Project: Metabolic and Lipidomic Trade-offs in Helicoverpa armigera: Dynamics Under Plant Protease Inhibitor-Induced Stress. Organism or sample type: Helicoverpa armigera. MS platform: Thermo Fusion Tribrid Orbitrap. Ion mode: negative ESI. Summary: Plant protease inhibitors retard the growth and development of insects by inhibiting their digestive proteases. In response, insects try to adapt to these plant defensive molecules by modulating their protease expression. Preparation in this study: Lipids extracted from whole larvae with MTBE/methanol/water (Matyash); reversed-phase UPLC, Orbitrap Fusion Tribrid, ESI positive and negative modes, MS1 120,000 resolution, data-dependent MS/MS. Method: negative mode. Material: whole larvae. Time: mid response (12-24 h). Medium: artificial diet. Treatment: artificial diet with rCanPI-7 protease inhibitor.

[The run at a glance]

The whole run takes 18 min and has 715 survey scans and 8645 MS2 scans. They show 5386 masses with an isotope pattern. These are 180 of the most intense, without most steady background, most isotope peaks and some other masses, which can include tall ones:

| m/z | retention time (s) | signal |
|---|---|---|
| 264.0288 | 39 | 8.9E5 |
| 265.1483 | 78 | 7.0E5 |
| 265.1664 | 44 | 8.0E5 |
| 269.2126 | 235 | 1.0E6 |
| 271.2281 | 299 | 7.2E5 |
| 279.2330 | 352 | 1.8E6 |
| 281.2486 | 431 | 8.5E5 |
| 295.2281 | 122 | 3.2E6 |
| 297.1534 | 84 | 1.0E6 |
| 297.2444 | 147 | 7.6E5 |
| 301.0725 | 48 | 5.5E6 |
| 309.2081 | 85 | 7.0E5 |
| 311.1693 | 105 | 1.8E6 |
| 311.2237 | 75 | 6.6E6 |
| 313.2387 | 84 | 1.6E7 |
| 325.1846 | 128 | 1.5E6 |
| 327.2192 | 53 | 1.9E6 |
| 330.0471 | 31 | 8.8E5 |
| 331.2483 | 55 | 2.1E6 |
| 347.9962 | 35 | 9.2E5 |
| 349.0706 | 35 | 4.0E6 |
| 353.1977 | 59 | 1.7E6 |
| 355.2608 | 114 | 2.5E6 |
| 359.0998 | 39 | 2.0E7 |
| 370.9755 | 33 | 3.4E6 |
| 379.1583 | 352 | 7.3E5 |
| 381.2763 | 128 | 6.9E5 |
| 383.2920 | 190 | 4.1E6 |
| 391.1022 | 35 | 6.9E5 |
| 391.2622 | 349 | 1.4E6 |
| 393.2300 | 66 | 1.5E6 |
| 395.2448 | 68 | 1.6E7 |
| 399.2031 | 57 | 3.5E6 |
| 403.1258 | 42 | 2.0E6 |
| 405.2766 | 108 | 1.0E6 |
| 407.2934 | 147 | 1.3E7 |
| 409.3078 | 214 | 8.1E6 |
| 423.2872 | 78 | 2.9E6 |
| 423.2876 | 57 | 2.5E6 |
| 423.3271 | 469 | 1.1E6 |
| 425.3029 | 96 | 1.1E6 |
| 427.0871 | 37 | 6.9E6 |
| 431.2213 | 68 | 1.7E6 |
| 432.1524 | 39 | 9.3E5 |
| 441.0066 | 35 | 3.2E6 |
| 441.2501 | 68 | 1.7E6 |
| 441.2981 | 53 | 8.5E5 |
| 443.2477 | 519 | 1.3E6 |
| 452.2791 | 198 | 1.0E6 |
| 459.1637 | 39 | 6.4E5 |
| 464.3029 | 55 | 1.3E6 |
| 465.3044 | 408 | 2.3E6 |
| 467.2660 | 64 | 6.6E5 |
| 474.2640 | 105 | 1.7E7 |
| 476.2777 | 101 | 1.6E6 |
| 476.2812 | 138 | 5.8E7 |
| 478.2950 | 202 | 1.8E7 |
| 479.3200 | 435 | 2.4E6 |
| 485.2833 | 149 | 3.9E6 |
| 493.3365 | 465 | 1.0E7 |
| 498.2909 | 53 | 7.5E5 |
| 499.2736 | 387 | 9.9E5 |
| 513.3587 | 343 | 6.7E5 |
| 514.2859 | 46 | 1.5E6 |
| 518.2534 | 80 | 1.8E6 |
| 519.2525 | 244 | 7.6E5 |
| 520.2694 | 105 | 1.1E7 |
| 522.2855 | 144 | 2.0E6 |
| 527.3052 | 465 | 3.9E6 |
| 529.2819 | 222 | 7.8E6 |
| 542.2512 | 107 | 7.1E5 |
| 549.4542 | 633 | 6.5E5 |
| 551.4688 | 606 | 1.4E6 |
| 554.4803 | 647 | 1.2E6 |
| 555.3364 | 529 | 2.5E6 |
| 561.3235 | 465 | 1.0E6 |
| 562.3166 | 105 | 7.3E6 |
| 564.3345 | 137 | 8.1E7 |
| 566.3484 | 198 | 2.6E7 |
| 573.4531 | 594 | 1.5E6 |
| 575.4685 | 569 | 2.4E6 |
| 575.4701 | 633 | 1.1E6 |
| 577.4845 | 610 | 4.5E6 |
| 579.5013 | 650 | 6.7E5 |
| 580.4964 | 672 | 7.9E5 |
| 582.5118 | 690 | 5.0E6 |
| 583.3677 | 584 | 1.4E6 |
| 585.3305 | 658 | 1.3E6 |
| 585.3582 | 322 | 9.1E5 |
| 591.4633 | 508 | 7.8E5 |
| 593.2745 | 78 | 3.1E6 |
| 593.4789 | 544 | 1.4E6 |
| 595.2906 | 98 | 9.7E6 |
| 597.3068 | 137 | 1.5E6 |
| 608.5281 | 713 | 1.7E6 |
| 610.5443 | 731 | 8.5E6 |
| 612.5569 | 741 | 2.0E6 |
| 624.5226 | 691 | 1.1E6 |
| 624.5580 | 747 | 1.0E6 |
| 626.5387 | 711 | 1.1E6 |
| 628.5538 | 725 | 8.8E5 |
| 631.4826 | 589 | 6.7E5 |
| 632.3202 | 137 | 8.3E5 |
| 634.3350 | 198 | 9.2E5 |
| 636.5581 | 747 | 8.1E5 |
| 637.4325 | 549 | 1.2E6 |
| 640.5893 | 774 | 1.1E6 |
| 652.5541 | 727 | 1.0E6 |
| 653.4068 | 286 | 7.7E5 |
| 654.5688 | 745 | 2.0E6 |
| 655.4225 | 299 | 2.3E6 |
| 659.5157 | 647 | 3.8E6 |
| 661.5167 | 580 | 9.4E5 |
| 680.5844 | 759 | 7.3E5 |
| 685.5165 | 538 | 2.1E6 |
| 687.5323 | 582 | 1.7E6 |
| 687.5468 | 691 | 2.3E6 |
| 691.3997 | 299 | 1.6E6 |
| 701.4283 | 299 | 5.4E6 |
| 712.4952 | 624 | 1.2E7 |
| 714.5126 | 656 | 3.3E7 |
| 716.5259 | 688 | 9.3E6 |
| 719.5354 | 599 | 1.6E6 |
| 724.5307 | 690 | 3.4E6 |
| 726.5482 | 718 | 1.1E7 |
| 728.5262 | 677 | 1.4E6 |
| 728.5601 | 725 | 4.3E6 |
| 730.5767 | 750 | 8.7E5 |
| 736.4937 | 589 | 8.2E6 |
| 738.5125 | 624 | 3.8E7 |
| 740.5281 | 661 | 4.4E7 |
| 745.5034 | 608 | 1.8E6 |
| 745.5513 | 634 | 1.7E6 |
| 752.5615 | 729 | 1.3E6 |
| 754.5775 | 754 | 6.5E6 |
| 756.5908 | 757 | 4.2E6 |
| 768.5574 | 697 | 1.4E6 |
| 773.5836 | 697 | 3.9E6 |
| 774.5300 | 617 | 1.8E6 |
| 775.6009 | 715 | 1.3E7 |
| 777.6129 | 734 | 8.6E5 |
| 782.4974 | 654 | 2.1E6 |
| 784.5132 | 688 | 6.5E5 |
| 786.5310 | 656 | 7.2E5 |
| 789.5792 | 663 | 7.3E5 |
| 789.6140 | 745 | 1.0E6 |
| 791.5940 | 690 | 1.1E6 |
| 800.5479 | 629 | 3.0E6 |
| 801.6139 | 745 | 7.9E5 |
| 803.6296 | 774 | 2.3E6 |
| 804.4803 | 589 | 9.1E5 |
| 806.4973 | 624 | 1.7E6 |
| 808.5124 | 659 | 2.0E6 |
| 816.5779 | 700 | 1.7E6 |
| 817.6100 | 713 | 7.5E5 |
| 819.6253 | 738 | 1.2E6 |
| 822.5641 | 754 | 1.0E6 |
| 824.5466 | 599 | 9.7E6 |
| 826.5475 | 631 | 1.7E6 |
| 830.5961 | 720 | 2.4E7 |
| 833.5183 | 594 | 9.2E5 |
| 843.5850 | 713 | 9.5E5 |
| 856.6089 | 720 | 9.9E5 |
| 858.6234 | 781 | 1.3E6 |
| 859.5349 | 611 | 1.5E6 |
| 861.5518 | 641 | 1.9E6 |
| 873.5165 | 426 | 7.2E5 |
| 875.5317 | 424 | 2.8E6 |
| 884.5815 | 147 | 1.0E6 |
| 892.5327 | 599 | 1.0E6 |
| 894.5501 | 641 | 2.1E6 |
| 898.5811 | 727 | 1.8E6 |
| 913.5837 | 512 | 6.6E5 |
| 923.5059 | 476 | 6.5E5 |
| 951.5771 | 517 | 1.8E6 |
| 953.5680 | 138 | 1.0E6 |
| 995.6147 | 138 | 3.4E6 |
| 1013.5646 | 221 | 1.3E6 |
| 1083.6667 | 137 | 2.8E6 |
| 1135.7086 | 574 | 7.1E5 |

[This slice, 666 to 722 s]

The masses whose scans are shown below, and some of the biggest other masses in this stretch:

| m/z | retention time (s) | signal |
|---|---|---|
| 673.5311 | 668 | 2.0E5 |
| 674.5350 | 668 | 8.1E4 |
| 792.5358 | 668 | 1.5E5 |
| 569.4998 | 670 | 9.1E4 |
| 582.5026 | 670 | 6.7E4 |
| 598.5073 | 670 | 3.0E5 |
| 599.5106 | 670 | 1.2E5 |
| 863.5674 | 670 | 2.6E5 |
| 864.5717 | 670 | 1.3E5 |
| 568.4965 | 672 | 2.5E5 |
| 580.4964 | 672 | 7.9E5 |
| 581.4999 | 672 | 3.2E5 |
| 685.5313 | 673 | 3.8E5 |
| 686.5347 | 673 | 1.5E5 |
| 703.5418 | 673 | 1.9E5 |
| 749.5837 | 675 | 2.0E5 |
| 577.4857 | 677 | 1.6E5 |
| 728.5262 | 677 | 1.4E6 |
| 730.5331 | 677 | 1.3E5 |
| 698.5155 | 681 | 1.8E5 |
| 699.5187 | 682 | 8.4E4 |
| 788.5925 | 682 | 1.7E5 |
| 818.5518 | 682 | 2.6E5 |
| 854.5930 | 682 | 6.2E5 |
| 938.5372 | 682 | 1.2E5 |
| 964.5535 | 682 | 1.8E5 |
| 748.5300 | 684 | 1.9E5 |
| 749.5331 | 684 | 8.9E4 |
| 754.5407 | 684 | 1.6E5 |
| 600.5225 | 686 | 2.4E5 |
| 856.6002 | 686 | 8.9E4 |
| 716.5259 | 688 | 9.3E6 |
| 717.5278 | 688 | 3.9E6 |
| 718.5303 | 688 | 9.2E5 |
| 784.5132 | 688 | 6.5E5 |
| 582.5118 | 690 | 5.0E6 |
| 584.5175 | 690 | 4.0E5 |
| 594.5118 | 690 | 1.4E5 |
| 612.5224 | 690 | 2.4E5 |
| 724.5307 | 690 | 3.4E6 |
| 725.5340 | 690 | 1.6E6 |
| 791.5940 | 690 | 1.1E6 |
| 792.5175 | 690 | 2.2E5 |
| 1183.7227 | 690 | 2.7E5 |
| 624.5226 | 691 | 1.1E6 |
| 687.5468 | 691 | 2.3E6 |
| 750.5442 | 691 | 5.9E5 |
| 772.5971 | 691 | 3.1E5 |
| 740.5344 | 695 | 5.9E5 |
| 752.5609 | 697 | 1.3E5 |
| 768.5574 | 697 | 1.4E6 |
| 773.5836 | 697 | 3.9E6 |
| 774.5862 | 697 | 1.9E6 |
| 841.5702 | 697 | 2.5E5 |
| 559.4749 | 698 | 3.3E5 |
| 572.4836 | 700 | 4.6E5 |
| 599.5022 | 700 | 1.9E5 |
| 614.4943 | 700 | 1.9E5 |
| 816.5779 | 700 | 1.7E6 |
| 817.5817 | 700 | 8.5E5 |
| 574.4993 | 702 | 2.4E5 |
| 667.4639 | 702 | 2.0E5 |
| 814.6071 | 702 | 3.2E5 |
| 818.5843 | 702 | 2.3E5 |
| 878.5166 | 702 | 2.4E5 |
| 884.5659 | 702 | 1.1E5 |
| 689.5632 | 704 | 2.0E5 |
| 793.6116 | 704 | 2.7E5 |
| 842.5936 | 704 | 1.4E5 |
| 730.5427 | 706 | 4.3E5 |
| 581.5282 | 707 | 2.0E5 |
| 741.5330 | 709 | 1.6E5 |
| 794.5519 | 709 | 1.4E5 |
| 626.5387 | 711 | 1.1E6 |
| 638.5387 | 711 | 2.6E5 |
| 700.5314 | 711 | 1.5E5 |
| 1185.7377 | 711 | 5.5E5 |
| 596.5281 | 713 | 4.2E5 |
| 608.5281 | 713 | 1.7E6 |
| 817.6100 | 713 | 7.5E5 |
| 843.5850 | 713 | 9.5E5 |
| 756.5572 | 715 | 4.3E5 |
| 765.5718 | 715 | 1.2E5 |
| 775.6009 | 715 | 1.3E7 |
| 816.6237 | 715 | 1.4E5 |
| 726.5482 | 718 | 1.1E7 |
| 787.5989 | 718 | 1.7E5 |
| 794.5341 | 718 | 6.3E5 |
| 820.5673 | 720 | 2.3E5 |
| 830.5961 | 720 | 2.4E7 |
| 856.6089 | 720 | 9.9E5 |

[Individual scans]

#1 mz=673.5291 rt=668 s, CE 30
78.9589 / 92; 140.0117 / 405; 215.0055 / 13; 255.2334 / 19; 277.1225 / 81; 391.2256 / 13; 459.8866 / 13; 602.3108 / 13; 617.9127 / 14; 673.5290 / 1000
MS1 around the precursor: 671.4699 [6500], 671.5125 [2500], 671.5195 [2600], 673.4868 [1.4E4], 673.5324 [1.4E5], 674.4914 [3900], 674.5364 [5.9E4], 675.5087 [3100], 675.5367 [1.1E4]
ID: A weak lead: PE-Cer 35:1;O2, C37H75N2O6P, [M-H]-.
Peak assignments:
- 673.5290: C37H74N2O6P- (precursor)
- 255.2334: C16H31O2-
- 140.0117: C2H7NO4P-
- 78.9589: O3P-

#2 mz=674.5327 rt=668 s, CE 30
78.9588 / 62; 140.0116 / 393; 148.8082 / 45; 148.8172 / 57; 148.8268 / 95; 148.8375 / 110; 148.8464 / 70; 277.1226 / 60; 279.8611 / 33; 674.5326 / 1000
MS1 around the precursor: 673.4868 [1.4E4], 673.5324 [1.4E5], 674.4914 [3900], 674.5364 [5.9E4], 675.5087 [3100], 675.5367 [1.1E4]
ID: A weak lead: PE-Cer 35:1;O2, C37H75N2O6P, [M-H]-. The selected precursor is its M+1 isotope peak.

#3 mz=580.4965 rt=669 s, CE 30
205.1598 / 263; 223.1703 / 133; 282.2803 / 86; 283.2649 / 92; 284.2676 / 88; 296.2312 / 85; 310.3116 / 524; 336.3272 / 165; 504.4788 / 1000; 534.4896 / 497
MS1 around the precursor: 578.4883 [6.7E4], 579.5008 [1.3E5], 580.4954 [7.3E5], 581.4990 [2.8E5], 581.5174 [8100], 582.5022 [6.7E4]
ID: Ion formula probably C35H66NO5-. Likely class: Fatty Acyls.
Peak assignments:
- 534.4896: C34H64NO3- loss of CH2O2
- 504.4788: C33H62NO2- loss of C2H4O3
- 336.3272: C22H42NO-
- 310.3116: C20H40NO-
- 283.2649: C18H35O2-
- 282.2803: C18H36NO-
- 223.1703: C14H23O2-
- 205.1598: C14H21O-

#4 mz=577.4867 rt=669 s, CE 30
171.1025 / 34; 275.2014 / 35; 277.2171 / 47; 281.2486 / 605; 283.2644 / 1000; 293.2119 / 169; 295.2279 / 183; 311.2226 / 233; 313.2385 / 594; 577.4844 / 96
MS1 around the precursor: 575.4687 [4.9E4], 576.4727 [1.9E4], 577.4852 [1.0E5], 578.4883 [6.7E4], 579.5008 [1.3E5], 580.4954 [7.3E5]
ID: Ion C36H65O5-, likely [M-H]- of C36H66O5; structure open. Likely class: Fatty Acyls. This scan alone may not settle the call.
Peak assignments:
- 577.4844: C36H65O5- (precursor)
- 313.2385: C18H33O4-
- 311.2226: C18H31O4-
- 295.2279: C18H31O3-
- 293.2119: C18H29O3-
- 283.2644: C18H35O2-
- 281.2486: C18H33O2-
- 277.2171: C18H29O2-

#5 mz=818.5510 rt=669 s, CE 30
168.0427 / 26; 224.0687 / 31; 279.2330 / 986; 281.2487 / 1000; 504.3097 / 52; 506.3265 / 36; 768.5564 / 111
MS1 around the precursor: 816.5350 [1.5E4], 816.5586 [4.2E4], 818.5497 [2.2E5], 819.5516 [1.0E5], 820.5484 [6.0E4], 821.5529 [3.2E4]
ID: Ion formula probably C44H82ClNO8P-.
Peak assignments:
- 281.2487: C18H33O2-
- 279.2330: C18H31O2-

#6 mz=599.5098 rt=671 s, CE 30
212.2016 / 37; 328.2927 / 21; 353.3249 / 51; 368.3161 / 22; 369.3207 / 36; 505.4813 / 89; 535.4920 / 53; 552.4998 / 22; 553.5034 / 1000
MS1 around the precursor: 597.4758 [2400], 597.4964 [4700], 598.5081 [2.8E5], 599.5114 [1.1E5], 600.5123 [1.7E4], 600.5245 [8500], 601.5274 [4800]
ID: Composition C35H68NO6-; not identified further. The selected precursor is its M+1 isotope peak.

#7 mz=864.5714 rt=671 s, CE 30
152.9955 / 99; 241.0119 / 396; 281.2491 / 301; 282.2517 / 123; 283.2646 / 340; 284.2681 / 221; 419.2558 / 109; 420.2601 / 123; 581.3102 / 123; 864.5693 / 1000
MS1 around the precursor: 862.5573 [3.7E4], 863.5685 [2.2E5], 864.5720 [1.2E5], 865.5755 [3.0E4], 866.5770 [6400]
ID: [M-H]- of PI 36:1, C45H85O13P. The selected precursor is its M+1 isotope peak.

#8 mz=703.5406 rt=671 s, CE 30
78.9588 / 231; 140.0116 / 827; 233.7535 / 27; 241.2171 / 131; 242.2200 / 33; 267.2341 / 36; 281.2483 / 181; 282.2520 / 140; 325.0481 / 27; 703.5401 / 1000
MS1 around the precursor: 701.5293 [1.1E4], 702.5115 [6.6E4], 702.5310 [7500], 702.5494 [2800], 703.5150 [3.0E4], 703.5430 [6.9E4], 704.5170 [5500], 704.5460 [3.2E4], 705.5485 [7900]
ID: Ion formula probably C38H76N2O7P-. Another ion of the same compound would help confirm this.
Peak assignments:
- 703.5401: C38H76N2O7P- (precursor)
- 281.2483: C18H33O2-
- 267.2341: C17H31O2-
- 241.2171: C15H29O2-
- 140.0116: C2H7NO4P-
- 78.9588: O3P-

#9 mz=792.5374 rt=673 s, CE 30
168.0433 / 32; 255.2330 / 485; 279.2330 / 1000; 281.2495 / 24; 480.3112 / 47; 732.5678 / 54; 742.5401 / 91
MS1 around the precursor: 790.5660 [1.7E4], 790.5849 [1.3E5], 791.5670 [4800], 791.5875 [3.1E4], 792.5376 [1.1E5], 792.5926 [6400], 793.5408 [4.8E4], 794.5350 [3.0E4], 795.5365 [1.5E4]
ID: A weak lead: PC 34:2, C42H80NO8P, [M+Cl]-.
Peak assignments:
- 279.2330: C18H31O2-
- 255.2330: C16H31O2-

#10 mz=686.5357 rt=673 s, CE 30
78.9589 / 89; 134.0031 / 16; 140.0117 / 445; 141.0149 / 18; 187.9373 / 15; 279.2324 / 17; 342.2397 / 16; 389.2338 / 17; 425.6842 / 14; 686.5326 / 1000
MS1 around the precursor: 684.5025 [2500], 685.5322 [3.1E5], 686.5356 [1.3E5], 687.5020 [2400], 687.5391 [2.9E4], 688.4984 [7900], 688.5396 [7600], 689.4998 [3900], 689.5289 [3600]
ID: Likely the lipid PE-Cer 36:2;O2 (C38H75N2O6P, [M-H]-). The selected precursor is its M+1 isotope peak.

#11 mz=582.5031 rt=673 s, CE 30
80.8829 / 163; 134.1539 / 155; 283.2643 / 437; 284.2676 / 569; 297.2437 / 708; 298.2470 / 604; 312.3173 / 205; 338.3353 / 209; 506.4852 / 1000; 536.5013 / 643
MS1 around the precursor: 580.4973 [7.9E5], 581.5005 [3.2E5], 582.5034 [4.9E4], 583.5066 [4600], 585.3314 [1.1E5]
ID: Ion formula probably C35H66NO5-. The selected precursor is its M+2 isotope peak.

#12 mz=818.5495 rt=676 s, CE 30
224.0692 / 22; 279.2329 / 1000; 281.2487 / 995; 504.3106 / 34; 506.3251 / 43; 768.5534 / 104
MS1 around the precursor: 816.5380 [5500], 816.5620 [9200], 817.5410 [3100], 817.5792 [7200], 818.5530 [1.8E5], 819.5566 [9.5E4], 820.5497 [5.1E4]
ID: Ion formula probably C44H82ClNO8P-.
Peak assignments:
- 281.2487: C18H33O2-
- 279.2329: C18H31O2-

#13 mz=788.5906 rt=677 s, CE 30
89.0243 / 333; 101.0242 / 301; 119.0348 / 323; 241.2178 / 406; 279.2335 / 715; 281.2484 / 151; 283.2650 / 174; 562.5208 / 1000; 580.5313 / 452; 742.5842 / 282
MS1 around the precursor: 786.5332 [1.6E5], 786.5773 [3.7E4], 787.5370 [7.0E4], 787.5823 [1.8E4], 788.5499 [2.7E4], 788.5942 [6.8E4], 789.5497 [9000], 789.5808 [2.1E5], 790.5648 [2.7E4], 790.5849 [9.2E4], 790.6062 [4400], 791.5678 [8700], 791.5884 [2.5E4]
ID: Ion formula probably C43H82NO11-.
Peak assignments:
- 742.5842: C42H80NO9- loss of CH2O2
- 580.5313: C36H70NO4-
- 562.5208: C36H68NO3-
- 283.2650: C18H35O2-
- 281.2484: C18H33O2-
- 279.2335: C18H31O2-
- 241.2178: C15H29O2-
- 119.0348: C4H7O4-
- 101.0242: C4H5O3-
- 89.0243: C3H5O3-

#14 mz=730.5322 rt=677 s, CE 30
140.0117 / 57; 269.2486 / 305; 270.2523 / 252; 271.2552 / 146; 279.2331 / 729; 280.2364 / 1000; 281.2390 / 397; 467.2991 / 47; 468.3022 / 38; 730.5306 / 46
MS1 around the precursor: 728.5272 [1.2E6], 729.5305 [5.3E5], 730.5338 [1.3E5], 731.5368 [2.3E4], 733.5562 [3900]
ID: Ion formula probably C40H75NO8P-. The selected precursor is its M+2 isotope peak.

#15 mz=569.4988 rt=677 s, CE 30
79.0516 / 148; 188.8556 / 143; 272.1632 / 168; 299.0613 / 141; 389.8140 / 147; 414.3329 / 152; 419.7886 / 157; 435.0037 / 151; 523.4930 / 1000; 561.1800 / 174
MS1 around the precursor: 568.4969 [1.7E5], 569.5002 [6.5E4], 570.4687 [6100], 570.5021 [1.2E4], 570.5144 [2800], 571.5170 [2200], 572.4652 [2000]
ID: Composition C34H66NO5-; not identified further. The selected precursor is its M+1 isotope peak.

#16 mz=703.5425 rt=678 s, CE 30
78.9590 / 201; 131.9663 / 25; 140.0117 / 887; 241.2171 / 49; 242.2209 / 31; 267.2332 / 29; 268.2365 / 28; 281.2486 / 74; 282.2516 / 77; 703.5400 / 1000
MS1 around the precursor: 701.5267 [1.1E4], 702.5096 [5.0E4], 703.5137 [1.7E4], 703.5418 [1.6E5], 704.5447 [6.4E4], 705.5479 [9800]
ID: Ion formula probably C38H76N2O7P-. Another ion of the same compound would help confirm this.
Peak assignments:
- 703.5400: C38H76N2O7P- (precursor)
- 281.2486: C18H33O2-
- 241.2171: C15H29O2-
- 140.0117: C2H7NO4P-
- 78.9590: O3P-

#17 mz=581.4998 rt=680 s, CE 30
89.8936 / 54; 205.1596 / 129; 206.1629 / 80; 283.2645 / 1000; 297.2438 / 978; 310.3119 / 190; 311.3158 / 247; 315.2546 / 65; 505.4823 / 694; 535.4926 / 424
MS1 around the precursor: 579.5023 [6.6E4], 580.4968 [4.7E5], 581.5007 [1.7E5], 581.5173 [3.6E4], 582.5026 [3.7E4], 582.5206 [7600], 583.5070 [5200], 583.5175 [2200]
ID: Ion formula probably C35H66NO5-. The selected precursor is its M+1 isotope peak.

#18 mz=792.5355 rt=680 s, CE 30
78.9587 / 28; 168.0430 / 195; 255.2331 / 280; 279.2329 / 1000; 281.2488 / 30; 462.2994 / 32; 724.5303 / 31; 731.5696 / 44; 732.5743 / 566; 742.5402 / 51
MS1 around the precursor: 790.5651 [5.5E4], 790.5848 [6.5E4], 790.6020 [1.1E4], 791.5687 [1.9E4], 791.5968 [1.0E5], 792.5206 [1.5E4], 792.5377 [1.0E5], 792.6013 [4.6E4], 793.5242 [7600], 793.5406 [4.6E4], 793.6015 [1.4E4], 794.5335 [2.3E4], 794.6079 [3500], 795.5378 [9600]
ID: A weak lead: PC 34:2, C42H80NO8P, [M+Cl]-.
Peak assignments:
- 279.2329: C18H31O2-
- 255.2331: C16H31O2-

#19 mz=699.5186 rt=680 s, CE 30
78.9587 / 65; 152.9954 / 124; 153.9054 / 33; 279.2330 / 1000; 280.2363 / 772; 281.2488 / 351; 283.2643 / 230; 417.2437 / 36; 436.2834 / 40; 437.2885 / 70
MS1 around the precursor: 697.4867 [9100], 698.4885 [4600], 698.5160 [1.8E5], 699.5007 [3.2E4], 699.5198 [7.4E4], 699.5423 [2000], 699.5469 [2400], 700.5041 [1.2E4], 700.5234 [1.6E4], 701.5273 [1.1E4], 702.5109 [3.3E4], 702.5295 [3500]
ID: Likely the lipid PE O-34:3 (C39H74NO7P, [M-H]-). The selected precursor is its M+1 isotope peak.

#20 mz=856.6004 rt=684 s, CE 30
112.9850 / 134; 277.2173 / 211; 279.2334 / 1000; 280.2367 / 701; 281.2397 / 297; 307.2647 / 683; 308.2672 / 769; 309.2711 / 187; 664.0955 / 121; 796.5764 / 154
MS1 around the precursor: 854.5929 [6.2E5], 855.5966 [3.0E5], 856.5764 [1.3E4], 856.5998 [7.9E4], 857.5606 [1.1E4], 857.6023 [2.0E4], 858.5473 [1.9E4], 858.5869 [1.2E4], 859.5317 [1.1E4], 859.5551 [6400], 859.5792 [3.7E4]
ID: Ion formula probably C47H85NO10P-. The selected precursor is its M+2 isotope peak.

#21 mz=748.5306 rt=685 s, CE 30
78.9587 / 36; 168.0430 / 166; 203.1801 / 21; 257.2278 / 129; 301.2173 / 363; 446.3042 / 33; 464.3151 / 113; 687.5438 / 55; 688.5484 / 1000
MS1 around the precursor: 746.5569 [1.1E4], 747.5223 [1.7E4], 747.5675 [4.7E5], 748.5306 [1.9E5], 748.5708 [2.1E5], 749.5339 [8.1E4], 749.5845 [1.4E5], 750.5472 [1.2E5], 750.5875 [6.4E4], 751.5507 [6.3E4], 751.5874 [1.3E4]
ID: Ion formula probably C43H75NO7P-. The spectrum may be mixed.

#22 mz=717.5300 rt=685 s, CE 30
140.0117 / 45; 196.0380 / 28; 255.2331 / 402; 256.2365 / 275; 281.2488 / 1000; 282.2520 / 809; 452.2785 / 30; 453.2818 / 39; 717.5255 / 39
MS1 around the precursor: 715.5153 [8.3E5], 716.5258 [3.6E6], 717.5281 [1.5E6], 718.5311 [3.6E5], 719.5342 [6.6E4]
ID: A weak lead: PE 34:1, C39H76NO8P, [M-H]-. The selected precursor is its M+1 isotope peak.

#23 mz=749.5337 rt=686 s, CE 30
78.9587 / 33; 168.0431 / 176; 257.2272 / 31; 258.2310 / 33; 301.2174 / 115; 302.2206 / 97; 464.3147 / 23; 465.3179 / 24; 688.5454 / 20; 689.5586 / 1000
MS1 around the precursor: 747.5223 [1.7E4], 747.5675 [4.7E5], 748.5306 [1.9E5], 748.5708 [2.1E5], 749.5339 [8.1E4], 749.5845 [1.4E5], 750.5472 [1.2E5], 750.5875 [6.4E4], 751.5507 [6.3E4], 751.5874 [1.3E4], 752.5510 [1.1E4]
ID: Ion formula probably C43H75NO7P-. The selected precursor is its M+1 isotope peak. The spectrum may be mixed.

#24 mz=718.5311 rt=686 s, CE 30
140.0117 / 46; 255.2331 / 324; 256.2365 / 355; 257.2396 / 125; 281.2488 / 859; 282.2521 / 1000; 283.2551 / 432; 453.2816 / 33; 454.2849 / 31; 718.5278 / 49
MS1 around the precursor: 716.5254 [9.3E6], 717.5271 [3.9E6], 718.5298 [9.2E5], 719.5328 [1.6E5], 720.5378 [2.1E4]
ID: Ion formula probably C39H75NO8P-. The selected precursor is its M+2 isotope peak.

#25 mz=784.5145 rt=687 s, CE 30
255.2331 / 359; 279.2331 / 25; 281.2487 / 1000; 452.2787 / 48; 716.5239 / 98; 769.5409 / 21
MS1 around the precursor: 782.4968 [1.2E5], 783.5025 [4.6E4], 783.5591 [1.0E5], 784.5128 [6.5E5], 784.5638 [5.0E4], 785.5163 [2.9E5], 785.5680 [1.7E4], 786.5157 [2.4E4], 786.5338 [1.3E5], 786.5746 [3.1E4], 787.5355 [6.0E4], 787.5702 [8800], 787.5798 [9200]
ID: Ion formula probably C40H76NNaO10P-. Likely class: Glycerophospholipids. Another ion of the same compound would help confirm this.
Peak assignments:
- 452.2787: C21H43NO7P-
- 281.2487: C18H33O2-
- 255.2331: C16H31O2-

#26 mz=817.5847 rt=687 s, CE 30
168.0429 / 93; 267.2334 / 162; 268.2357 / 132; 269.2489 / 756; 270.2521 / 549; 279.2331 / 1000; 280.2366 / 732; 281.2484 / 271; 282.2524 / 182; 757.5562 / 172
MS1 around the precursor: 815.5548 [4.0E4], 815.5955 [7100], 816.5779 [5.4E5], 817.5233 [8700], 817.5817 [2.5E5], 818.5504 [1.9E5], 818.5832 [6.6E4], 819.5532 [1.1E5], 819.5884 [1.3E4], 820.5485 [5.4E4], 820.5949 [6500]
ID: Ion formula probably C44H83NO10P-.

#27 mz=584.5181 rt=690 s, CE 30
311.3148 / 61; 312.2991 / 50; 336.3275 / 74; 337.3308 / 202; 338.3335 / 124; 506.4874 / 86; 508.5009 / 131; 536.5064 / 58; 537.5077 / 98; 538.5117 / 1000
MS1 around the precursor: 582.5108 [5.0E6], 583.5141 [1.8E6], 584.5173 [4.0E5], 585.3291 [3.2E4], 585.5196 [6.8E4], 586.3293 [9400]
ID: Ion formula probably C35H68NO5-. The selected precursor is its M+2 isotope peak.

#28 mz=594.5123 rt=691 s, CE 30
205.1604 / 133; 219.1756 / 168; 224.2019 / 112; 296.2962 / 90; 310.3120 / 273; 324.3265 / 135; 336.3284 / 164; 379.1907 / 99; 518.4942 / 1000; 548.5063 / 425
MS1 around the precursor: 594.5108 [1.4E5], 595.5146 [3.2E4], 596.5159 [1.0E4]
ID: Ion formula probably C36H68NO5-.
Peak assignments:
- 548.5063: C35H66NO3- loss of CH2O2
- 518.4942: C34H64NO2- loss of C2H4O3
- 336.3284: C22H42NO-
- 324.3265: C21H42NO-
- 310.3120: C20H40NO-
- 296.2962: C19H38NO-
- 224.2019: C14H26NO-
- 219.1756: C15H23O-
- 205.1604: C14H21O-

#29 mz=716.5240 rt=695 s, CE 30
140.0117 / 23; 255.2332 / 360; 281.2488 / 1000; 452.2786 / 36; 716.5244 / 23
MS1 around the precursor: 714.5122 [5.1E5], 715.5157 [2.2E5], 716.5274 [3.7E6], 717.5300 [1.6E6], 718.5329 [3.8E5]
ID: PE 16:0_18:1, C39H76NO8P, [M-H]-; phosphatidylethanolamine by its class-specific fragments. Chain lengths come from the fragments; sn-positions and double-bond positions are open.
Peak assignments:
- 716.5244: C39H75NO8P- (precursor)
- 281.2488: C18H33O2-
- 255.2332: C16H31O2-

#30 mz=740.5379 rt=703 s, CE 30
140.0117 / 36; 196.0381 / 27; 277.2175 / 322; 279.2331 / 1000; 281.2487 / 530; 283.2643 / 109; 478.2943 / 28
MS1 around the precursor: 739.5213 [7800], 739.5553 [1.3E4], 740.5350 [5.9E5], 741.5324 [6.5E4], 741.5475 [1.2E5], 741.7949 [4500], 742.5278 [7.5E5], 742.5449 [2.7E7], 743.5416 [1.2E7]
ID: Candidate ion formulas, none certain: C47H70N3O4-, score 0.15.

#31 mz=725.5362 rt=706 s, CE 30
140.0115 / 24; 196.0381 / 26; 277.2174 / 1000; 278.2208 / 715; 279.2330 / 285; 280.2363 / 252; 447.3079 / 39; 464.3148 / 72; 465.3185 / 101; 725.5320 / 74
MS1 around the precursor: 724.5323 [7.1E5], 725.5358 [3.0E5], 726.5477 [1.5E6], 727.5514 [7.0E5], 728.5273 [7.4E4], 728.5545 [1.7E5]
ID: A weak lead: PE-Cer 36:0;O2, C38H79N2O6P, [M+Cl]-. Another ion of the same compound would help confirm this.
Peak assignments:
- 725.5320: C38H79ClN2O6P- (precursor)
- 279.2330: C18H31O2-
- 277.2174: C18H29O2-

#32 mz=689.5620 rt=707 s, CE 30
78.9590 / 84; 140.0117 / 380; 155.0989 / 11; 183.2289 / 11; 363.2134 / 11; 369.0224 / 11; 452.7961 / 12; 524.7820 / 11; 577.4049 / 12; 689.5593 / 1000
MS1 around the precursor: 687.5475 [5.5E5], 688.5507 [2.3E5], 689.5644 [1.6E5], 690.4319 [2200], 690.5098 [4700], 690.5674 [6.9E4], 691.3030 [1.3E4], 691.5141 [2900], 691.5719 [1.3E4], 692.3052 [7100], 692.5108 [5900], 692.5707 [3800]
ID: Likely the lipid PE-Cer 36:0;O2 (C38H79N2O6P, [M-H]-).
Peak assignments:
- 689.5593: C38H78N2O6P- (precursor)
- 140.0117: C2H7NO4P-
- 78.9590: O3P-

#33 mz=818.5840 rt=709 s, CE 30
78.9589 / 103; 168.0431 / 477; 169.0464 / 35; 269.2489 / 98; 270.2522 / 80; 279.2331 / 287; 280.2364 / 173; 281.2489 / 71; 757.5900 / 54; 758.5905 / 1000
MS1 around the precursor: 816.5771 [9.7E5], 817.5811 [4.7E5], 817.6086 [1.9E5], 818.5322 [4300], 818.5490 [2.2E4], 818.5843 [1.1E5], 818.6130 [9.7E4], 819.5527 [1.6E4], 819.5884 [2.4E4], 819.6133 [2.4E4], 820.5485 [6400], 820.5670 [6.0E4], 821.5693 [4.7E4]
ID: Composition C44H83NO10P-; not identified further. The selected precursor is its M+2 isotope peak. The spectrum may be mixed.

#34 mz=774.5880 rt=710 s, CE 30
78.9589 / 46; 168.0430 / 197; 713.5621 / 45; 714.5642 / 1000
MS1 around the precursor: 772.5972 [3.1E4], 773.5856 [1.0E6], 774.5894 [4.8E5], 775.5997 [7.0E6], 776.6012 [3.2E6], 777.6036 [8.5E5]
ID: Composition C42H82N2O8P-; not identified further. The selected precursor is its M+1 isotope peak.

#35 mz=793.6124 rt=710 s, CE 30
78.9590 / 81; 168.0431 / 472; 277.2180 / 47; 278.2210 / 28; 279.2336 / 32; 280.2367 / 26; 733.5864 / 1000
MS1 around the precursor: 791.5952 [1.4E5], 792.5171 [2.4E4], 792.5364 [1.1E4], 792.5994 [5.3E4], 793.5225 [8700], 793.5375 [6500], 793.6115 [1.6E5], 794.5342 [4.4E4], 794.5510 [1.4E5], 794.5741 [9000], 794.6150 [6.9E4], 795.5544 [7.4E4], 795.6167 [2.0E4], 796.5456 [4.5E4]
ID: Likely the lipid SM 36:0;O3 (C41H85N2O7P, [M+HCOO]-).
Peak assignments:
- 733.5864: C40H82N2O7P- loss of C2H4O2
- 277.2180: C18H29O2-
- 168.0431: C4H11NO4P-
- 78.9590: O3P-

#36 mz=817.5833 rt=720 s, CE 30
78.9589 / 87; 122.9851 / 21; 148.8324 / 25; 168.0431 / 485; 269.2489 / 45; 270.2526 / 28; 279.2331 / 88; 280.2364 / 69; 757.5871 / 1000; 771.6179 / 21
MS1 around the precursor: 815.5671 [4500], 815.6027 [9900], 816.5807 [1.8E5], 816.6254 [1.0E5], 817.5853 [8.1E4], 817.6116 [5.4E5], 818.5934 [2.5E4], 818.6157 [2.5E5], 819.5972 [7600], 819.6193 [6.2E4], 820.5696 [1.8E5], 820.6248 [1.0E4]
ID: Composition C44H83NO10P-; not identified further. The selected precursor is its M+1 isotope peak. The spectrum may be mixed.

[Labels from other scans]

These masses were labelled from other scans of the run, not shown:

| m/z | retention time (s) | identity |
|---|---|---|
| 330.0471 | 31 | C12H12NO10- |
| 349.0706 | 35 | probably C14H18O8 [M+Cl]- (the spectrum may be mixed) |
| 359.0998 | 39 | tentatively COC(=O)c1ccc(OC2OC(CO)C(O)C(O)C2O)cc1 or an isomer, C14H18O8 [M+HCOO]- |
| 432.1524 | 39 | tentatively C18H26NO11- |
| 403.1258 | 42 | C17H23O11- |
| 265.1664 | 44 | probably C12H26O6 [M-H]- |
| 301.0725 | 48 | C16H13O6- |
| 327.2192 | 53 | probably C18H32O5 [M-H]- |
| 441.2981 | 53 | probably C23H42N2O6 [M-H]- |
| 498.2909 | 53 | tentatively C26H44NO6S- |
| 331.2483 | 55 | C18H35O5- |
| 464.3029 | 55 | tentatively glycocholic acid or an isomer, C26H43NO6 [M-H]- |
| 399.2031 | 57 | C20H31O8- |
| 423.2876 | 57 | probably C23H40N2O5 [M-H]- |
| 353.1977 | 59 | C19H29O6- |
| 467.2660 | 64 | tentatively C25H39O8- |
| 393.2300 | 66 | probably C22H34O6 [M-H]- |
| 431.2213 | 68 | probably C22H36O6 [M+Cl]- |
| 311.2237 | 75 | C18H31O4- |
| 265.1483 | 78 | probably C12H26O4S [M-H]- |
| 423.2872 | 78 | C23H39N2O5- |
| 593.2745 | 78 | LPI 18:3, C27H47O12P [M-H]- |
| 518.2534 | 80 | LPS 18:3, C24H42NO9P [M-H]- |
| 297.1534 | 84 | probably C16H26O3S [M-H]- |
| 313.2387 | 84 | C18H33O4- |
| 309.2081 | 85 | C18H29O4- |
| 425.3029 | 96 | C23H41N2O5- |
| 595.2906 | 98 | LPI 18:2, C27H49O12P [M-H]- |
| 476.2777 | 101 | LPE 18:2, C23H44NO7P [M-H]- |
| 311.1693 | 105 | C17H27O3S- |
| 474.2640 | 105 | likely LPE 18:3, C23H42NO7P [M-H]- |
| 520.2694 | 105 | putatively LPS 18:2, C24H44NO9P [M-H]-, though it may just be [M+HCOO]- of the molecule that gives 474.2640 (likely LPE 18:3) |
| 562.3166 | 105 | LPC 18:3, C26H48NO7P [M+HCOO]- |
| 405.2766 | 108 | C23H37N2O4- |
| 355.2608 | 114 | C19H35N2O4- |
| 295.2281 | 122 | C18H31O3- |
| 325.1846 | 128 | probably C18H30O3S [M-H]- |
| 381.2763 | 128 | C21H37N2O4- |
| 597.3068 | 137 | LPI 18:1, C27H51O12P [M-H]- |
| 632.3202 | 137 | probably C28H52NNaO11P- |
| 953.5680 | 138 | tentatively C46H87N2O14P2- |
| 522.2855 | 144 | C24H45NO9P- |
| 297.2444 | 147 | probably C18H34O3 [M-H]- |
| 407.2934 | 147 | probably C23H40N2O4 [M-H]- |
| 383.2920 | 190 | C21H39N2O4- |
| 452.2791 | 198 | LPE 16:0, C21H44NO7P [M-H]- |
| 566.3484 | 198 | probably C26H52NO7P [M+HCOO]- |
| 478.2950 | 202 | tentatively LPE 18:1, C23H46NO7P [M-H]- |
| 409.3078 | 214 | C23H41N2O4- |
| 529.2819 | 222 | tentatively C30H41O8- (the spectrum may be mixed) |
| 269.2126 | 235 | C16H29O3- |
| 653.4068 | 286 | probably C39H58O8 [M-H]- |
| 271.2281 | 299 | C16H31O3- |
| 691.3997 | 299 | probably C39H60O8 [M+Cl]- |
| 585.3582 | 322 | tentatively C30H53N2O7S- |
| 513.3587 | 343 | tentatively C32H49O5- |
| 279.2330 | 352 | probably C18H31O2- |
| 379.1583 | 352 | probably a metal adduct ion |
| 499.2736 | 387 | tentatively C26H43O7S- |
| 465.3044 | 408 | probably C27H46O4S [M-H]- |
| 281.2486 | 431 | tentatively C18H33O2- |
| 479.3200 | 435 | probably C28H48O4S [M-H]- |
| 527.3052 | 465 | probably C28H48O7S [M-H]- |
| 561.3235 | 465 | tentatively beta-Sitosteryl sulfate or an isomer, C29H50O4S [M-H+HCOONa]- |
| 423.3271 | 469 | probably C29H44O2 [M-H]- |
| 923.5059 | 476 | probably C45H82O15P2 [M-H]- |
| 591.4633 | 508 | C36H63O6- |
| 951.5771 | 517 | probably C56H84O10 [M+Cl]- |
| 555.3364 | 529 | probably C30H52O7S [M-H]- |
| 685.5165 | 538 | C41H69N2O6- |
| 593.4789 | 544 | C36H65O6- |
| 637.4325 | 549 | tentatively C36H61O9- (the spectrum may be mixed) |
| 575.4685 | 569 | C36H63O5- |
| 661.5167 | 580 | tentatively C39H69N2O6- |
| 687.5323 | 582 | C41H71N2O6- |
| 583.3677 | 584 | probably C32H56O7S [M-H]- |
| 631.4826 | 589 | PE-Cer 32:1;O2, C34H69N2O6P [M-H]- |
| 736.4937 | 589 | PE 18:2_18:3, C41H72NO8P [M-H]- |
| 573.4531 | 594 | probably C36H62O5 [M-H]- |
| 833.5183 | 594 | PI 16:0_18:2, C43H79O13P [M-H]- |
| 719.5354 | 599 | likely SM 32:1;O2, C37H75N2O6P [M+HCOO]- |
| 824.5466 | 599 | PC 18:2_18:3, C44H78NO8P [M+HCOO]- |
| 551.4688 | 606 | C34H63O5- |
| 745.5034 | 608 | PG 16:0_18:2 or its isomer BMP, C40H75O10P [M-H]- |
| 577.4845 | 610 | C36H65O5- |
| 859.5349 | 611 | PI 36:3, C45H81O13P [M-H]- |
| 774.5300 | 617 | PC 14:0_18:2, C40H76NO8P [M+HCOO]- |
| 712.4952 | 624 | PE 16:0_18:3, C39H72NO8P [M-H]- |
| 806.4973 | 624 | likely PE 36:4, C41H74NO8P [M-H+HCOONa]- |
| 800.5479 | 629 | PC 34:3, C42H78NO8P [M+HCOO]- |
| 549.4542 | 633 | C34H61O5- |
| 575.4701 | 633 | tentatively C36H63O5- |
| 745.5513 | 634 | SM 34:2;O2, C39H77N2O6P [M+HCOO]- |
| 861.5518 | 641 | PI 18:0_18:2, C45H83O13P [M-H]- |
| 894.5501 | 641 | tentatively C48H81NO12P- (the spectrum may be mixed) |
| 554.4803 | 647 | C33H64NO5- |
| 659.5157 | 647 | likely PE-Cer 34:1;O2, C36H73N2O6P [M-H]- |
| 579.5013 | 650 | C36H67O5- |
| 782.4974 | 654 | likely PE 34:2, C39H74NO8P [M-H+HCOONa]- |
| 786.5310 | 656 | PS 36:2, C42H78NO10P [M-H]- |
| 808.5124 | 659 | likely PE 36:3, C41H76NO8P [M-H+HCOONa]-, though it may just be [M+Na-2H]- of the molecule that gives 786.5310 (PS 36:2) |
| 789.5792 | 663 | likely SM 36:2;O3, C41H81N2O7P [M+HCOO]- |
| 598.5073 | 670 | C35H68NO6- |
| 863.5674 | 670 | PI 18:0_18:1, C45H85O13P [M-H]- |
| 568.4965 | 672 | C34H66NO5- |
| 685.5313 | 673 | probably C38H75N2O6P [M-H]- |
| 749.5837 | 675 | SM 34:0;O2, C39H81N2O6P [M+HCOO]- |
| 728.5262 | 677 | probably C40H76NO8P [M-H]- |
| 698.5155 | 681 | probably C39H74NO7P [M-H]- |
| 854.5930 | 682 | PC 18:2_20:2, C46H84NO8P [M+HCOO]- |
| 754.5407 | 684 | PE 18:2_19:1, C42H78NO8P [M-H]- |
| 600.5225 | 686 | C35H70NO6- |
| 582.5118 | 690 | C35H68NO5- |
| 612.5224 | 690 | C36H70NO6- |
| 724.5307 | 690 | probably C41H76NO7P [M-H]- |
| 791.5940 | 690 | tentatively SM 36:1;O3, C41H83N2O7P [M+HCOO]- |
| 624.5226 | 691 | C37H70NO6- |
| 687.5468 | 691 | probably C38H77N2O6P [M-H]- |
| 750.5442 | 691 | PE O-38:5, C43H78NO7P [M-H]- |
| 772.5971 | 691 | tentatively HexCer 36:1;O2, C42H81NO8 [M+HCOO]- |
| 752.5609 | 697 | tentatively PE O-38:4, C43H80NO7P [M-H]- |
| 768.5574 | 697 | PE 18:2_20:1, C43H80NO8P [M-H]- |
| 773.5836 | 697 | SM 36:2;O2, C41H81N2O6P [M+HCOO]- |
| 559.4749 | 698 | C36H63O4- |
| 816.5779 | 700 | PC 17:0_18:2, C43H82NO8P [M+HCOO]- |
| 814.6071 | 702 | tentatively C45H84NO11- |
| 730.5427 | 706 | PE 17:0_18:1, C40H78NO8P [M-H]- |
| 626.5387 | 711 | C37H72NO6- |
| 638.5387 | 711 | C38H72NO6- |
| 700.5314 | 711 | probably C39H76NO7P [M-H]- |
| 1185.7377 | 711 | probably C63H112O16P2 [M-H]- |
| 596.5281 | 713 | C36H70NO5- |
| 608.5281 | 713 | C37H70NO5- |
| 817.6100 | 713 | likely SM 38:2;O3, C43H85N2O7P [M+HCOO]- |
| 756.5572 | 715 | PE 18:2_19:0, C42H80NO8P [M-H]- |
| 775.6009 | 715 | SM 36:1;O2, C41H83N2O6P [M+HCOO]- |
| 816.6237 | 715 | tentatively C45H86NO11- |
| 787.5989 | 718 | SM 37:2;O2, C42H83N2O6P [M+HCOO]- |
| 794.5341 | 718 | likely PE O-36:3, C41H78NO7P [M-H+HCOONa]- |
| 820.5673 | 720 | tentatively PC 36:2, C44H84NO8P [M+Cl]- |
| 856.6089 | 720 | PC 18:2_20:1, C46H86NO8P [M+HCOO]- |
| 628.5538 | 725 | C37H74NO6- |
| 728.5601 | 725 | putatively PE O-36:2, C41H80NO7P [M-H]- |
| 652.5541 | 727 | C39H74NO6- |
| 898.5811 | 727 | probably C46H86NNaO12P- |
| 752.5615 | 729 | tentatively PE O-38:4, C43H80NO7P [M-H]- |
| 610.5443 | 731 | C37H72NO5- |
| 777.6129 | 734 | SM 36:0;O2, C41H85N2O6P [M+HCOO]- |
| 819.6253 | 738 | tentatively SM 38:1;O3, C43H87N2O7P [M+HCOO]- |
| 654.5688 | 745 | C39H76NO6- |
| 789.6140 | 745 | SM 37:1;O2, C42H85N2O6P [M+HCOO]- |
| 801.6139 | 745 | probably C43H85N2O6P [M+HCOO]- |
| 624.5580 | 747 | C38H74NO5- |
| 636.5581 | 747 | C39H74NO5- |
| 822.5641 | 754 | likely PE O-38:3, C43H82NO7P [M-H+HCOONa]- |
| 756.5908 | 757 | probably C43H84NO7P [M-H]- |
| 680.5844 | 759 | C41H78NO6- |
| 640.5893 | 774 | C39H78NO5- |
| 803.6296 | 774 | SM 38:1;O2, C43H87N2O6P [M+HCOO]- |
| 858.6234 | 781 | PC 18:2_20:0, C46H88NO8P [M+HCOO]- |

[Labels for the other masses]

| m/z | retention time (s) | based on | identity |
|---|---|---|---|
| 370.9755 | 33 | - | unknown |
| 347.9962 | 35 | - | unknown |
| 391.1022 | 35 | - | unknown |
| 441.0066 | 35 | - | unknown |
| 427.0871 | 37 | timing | probably [M+HCOO+HCOONa]- of the molecule that gives 359.0998 (tentatively COC(=O)c1ccc(OC2OC(CO)C(O)C(O)C2O)cc1 or an isomer) |
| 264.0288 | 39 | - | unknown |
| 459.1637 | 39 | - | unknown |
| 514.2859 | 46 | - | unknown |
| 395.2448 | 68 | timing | probably [M-H]- of the molecule that gives 431.2213 (C22H36O6) |
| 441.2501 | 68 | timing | probably [M+HCOO]- of the molecule that gives 431.2213 (C22H36O6) |
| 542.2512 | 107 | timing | probably [M-H+HCOONa]- of the molecule that gives 474.2640 (likely LPE 18:3) |
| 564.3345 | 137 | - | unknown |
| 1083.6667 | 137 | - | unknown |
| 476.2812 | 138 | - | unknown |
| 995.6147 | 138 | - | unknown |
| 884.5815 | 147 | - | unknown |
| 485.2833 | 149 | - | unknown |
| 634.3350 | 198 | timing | probably [M+HCOO+HCOONa]- of the molecule that gives 566.3484 (C26H52NO7P) |
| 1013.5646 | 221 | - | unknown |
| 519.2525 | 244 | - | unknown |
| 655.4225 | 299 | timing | probably [M-H]- of the molecule that gives 691.3997 (C39H60O8) |
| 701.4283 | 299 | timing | probably [M+HCOO]- of the molecule that gives 691.3997 (C39H60O8) |
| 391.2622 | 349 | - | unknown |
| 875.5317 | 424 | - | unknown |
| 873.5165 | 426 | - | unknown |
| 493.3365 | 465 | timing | probably [M-H]- of the molecule that gives 561.3235 (tentatively beta-Sitosteryl sulfate or an isomer) |
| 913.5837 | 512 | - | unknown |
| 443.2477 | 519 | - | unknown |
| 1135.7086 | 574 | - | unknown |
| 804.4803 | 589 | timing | probably [M-H+HCOONa]- of the molecule that gives 736.4937 (PE 18:2_18:3) |
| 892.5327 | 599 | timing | probably [M+HCOO+HCOONa]- of the molecule that gives 824.5466 (PC 18:2_18:3) |
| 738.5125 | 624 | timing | probably [M-H]- of the molecule that gives 806.4973 (likely PE 36:4) |
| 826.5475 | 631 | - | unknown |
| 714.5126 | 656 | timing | probably [M-H]- of the molecule that gives 782.4974 (likely PE 34:2) |
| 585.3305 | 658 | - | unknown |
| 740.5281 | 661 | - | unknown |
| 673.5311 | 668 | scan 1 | tentatively PE-Cer 35:1;O2, C37H75N2O6P [M-H]- |
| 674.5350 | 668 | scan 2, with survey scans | probably an isotope peak of 673.5311 |
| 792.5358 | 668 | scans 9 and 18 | tentatively PC 34:2, C42H80NO8P [M+Cl]- |
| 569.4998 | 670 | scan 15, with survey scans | probably an isotope peak of 568.4965 |
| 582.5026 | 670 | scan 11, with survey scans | probably an isotope peak of 580.4964 |
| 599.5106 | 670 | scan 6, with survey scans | probably an isotope peak of 598.5073 |
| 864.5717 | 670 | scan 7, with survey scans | probably an isotope peak of 863.5674 |
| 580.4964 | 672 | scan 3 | tentatively C35H66NO5- |
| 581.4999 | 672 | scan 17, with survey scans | probably an isotope peak of 580.4964 |
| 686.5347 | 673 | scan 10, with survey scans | probably an isotope peak of 685.5313 |
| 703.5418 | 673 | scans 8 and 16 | tentatively C38H76N2O7P- |
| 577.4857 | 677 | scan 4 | probably C36H66O5 [M-H]- |
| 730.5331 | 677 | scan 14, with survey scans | probably an isotope peak of 728.5262 |
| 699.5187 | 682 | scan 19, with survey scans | probably an isotope peak of 698.5155 |
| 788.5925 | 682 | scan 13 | tentatively C43H82NO11- |
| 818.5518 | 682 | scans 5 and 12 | tentatively C44H82ClNO8P- |
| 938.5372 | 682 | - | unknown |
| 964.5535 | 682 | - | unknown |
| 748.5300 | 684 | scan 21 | tentatively C43H75NO7P- (the spectrum may be mixed) |
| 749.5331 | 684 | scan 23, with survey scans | probably an isotope peak of 748.5300 |
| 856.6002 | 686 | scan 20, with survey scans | probably an isotope peak of 854.5930 |
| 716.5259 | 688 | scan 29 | PE 16:0_18:1, C39H76NO8P [M-H]- |
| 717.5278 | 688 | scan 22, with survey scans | probably an isotope peak of 716.5259 |
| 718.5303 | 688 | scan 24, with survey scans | probably an isotope peak of 716.5259 |
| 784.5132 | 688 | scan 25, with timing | probably [M-H+HCOONa]- of the molecule that gives 716.5259 (PE 16:0_18:1) |
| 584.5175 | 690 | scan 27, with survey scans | probably an isotope peak of 582.5118 |
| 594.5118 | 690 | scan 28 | tentatively C36H68NO5- |
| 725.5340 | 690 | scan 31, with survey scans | probably an isotope peak of 724.5307, and not the ion that its scan alone suggests |
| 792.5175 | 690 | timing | probably [M-H+HCOONa]- of the molecule that gives 724.5307 (C41H76NO7P) |
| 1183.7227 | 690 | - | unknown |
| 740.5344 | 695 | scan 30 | unknown |
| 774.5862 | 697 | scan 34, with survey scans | probably an isotope peak of 773.5836 |
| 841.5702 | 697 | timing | probably [M+HCOO+HCOONa]- of the molecule that gives 773.5836 (SM 36:2;O2) |
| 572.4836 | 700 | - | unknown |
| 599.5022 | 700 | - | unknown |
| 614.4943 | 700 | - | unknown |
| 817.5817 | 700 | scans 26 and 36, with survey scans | probably an isotope peak of 816.5779 |
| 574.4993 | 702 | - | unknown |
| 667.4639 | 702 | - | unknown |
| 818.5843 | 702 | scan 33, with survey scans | probably an isotope peak of 816.5779 |
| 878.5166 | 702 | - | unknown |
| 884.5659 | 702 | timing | probably [M+HCOO+HCOONa]- of the molecule that gives 816.5779 (PC 17:0_18:2) |
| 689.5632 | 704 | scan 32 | likely PE-Cer 36:0;O2, C38H79N2O6P [M-H]- |
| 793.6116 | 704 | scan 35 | likely SM 36:0;O3, C41H85N2O7P [M+HCOO]- |
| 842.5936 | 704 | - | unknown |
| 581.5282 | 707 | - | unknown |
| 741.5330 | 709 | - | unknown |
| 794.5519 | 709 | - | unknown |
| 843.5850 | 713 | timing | probably [M+HCOO+HCOONa]- of the molecule that gives 775.6009 (SM 36:1;O2) |
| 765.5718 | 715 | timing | probably [M+Cl]- of the molecule that gives 775.6009 (SM 36:1;O2) |
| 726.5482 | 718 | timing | probably [M-H]- of the molecule that gives 794.5341 (likely PE O-36:3) |
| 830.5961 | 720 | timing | probably [M+HCOO]- of the molecule that gives 820.5673 (tentatively PC 36:2) |
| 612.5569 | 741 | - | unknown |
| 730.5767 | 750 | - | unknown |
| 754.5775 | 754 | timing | probably [M-H]- of the molecule that gives 822.5641 (likely PE O-38:3) |

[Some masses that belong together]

- At 39 s, 2 masses probably come from one molecule, tentatively COC(=O)c1ccc(OC2OC(CO)C(O)C(O)C2O)cc1 or an isomer (C14H18O8): 359.0998 [M+HCOO]- and 427.0871 [M+HCOO+HCOONa]-.
- At 68 s, 3 masses probably come from one molecule, C22H36O6: 431.2213 [M+Cl]-, 395.2448 [M-H]- and 441.2501 [M+HCOO]-.
- At 105 s, 2 masses probably come from one molecule, likely LPE 18:3 (C23H42NO7P): 474.2640 [M-H]- and 542.2512 [M-H+HCOONa]-.
- At 198 s, 2 masses probably come from one molecule, C26H52NO7P: 566.3484 [M+HCOO]- and 634.3350 [M+HCOO+HCOONa]-.
- At 299 s, 3 masses probably come from one molecule, C39H60O8: 691.3997 [M+Cl]-, 655.4225 [M-H]- and 701.4283 [M+HCOO]-.
- At 465 s, 2 masses probably come from one molecule, tentatively beta-Sitosteryl sulfate or an isomer (C29H50O4S): 561.3235 [M-H+HCOONa]- and 493.3365 [M-H]-.
- At 589 s, 2 masses probably come from one molecule, PE 18:2_18:3 (C41H72NO8P): 736.4937 [M-H]- and 804.4803 [M-H+HCOONa]-.
- At 599 s, 2 masses probably come from one molecule, PC 18:2_18:3 (C44H78NO8P): 824.5466 [M+HCOO]- and 892.5327 [M+HCOO+HCOONa]-.
- At 624 s, 2 masses probably come from one molecule, likely PE 36:4 (C41H74NO8P): 806.4973 [M-H+HCOONa]- and 738.5125 [M-H]-.
- At 654 s, 2 masses probably come from one molecule, likely PE 34:2 (C39H74NO8P): 782.4974 [M-H+HCOONa]- and 714.5126 [M-H]-.
- At 688 s, 2 masses probably come from one molecule, PE 16:0_18:1 (C39H76NO8P): 716.5259 [M-H]- and 784.5132 [M-H+HCOONa]-.
- At 690 s, 2 masses probably come from one molecule, C41H76NO7P: 724.5307 [M-H]- and 792.5175 [M-H+HCOONa]-.
- At 697 s, 2 masses probably come from one molecule, SM 36:2;O2 (C41H81N2O6P): 773.5836 [M+HCOO]- and 841.5702 [M+HCOO+HCOONa]-.
- At 700 s, 2 masses probably come from one molecule, PC 17:0_18:2 (C43H82NO8P): 816.5779 [M+HCOO]- and 884.5659 [M+HCOO+HCOONa]-.
- At 715 s, 3 masses probably come from one molecule, SM 36:1;O2 (C41H83N2O6P): 775.6009 [M+HCOO]-, 765.5718 [M+Cl]- and 843.5850 [M+HCOO+HCOONa]-.
- At 718 s, 2 masses probably come from one molecule, likely PE O-36:3 (C41H78NO7P): 794.5341 [M-H+HCOONa]- and 726.5482 [M-H]-.
- At 720 s, 2 masses probably come from one molecule, tentatively PC 36:2 (C44H84NO8P): 820.5673 [M+Cl]- and 830.5961 [M+HCOO]-.
- At 754 s, 2 masses probably come from one molecule, likely PE O-38:3 (C43H82NO7P): 822.5641 [M-H+HCOONa]- and 754.5775 [M-H]-.